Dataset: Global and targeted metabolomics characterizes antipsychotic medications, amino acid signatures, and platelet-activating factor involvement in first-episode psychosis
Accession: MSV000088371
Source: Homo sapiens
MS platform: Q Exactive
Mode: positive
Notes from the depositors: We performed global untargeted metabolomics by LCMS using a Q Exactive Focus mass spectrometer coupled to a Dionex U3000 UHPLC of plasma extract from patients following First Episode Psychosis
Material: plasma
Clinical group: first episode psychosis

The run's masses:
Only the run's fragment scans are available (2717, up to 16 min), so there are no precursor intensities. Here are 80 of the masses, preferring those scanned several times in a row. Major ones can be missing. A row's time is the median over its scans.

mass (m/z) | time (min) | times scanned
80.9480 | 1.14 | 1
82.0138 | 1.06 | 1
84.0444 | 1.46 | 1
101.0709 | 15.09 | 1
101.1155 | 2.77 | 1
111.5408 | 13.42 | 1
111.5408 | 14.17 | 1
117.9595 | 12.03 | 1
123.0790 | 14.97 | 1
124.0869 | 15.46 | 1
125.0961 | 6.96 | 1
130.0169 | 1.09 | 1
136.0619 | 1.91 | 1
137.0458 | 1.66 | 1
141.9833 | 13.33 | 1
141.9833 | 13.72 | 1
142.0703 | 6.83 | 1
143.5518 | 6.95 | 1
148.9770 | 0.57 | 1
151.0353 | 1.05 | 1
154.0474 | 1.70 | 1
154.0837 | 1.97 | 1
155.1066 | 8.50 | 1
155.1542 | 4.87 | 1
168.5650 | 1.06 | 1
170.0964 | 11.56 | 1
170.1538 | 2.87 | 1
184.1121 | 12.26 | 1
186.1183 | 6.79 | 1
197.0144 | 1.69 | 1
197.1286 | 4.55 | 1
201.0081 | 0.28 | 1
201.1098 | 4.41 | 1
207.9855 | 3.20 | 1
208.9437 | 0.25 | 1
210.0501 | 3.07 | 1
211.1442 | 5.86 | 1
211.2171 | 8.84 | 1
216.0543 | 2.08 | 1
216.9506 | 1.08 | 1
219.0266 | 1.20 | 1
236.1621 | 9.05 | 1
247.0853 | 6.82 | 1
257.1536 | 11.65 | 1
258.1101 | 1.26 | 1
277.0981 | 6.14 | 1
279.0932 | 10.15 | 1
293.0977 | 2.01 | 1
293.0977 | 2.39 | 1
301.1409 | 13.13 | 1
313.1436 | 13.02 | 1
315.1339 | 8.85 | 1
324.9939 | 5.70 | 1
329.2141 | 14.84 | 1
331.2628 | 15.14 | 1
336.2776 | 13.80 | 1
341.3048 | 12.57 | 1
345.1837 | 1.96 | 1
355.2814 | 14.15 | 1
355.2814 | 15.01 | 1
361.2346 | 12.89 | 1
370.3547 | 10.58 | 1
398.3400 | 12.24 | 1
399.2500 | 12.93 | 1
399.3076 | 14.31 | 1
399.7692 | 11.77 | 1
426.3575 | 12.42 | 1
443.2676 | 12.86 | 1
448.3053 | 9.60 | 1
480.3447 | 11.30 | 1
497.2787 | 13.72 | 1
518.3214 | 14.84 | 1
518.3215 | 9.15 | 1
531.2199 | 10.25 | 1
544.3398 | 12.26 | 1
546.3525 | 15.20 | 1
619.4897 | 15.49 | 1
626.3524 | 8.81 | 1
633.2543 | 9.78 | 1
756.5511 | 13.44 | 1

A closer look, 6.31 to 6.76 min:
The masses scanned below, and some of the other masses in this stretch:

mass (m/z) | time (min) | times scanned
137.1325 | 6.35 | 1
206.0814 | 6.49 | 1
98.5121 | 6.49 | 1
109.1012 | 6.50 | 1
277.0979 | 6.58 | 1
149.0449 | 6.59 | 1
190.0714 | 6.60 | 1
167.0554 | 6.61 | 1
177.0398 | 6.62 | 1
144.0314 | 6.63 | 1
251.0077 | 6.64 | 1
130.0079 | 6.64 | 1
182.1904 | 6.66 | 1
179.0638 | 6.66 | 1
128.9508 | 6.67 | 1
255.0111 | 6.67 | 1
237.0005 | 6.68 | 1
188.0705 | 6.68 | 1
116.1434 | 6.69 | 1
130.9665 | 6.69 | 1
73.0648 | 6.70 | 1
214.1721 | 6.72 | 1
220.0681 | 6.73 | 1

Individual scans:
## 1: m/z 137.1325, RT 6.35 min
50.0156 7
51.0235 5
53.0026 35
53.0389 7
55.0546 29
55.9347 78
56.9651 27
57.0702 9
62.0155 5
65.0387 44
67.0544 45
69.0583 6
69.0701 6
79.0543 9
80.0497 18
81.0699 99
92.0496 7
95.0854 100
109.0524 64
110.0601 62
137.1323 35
The ion is C10H17+.

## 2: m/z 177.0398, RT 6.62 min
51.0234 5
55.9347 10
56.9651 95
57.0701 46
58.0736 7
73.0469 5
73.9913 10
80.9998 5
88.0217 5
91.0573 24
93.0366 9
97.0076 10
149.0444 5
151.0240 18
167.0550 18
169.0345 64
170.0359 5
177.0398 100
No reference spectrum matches. No confident formula.

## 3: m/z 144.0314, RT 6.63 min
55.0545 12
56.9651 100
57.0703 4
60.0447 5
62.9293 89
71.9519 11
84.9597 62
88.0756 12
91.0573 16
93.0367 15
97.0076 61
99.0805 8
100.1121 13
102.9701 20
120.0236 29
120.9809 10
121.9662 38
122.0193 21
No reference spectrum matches. No confident formula. Low-mass fragments fit 55.0545 C4H7+.

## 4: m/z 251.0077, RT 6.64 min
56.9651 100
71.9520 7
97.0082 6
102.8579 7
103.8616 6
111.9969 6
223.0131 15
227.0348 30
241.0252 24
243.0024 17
Probably not a sample metabolite as such: calcium adduct ion, CaC7H10NO5Na+.

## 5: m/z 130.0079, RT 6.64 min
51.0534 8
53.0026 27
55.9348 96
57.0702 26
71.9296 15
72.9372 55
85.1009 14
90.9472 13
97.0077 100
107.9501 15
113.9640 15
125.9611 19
Reads as inorganic or metal-containing ion.

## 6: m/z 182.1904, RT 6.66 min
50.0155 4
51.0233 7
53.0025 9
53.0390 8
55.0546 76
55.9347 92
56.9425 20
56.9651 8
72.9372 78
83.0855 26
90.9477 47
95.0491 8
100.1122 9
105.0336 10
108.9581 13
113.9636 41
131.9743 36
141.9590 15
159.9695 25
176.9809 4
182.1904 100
The ion is C12H24N+. Some main peaks are unassigned, so the spectrum may be mixed.

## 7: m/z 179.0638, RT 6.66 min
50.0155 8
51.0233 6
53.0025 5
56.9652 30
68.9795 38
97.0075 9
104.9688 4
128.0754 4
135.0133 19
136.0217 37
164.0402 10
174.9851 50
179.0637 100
Tentative composition C9H11N2S+.
Chance of each structure for C9H10N2S [M+H]+:
  N,N-dimethyl-1,3-benzothiazol-2-amine, CN(C)c1nc2ccccc2s1, p=0.48
  not listed, p=0.52

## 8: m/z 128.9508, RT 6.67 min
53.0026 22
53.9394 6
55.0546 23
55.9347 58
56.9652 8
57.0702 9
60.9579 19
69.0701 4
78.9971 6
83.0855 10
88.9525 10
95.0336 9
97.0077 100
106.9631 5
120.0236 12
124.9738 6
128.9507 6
Probably not a sample metabolite as such: iron adduct ion, FeC2H3NO2+.

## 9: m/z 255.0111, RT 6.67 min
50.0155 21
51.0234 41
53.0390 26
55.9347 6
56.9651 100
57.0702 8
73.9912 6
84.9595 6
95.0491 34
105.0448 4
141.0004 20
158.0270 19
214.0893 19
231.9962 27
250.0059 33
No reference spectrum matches. No confident formula. Low-mass fragments fit 53.0390 C4H5+, 51.0234 C4H3+.

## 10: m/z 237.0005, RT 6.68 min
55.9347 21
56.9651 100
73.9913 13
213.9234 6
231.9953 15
Reads as inorganic or metal-containing ion.

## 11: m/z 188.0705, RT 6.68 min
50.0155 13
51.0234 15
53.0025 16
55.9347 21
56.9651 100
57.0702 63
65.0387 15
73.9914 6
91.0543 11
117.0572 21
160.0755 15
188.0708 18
Tentative composition C11H10NO2+. The call may need more than this one scan.

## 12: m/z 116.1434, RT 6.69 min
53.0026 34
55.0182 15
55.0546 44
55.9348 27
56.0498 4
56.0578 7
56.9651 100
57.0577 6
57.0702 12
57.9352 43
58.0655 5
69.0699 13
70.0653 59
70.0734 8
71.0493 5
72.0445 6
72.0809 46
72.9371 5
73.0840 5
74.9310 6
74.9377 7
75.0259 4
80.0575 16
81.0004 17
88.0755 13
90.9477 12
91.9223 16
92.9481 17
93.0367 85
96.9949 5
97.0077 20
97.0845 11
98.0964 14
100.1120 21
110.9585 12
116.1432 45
Tentative composition C7H18N+. The call may need more than this one scan. Some main peaks are unassigned, so the spectrum may be mixed.

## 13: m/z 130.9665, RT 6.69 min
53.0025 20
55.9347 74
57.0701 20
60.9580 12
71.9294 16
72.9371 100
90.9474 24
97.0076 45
Reads as inorganic or metal-containing ion.

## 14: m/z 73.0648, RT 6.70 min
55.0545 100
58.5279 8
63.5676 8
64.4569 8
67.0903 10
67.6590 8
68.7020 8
The ion is C4H9O+.
Chance of each structure for C4H8O [M+H]+:
  2-methylpropanal, CC(C)C=O, p=0.14
  Butanone, CCC(C)=O, p=0.07
  Butanal, CCCC=O, p=0.04
  not listed, p=0.75

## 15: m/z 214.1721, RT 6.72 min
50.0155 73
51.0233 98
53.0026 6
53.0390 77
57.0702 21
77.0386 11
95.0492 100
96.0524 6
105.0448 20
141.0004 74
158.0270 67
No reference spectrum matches. No confident formula.

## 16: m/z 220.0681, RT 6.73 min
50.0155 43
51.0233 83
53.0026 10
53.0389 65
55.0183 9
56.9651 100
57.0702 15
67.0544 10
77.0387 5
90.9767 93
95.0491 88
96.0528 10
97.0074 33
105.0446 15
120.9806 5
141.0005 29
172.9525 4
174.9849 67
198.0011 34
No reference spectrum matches. No confident formula. Low-mass fragments fit 105.0446 C6H5N2+, 95.0491 C6H7O+, 57.0702 C4H9+, 53.0389 C4H5+, 51.0233 C4H3+.

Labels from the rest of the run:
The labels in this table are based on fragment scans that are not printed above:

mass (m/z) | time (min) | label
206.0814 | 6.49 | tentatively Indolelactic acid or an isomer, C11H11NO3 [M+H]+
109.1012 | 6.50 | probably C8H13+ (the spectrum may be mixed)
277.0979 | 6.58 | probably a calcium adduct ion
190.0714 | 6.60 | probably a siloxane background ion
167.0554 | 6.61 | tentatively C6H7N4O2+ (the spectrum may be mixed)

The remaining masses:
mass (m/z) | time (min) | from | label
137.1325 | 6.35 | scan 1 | C10H17+
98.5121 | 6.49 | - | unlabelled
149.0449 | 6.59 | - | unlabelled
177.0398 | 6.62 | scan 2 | unlabelled
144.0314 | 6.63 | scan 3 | unlabelled
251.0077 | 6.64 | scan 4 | probably a calcium adduct ion
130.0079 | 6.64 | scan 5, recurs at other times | probably an inorganic or metal-containing ion (perhaps background, or a peak's tail)
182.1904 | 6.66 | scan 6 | probably C12H24N+ (the spectrum may be mixed)
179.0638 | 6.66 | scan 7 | tentatively C9H11N2S+
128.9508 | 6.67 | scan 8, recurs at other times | probably an iron adduct ion (perhaps background, or a peak's tail)
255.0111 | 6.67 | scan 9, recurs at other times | unlabelled (perhaps background, or a peak's tail)
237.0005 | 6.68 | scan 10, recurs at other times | probably an inorganic or metal-containing ion (perhaps background, or a peak's tail)
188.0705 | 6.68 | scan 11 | tentatively C11H10NO2+
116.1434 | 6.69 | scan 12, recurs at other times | tentatively C7H18N+ (the spectrum may be mixed) (perhaps background, or a peak's tail)
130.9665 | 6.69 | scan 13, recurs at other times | probably an inorganic or metal-containing ion (perhaps background, or a peak's tail)
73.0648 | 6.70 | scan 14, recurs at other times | C4H9O+ (perhaps background, or a peak's tail)
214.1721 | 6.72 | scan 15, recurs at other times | unlabelled (perhaps background, or a peak's tail)
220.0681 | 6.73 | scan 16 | unlabelled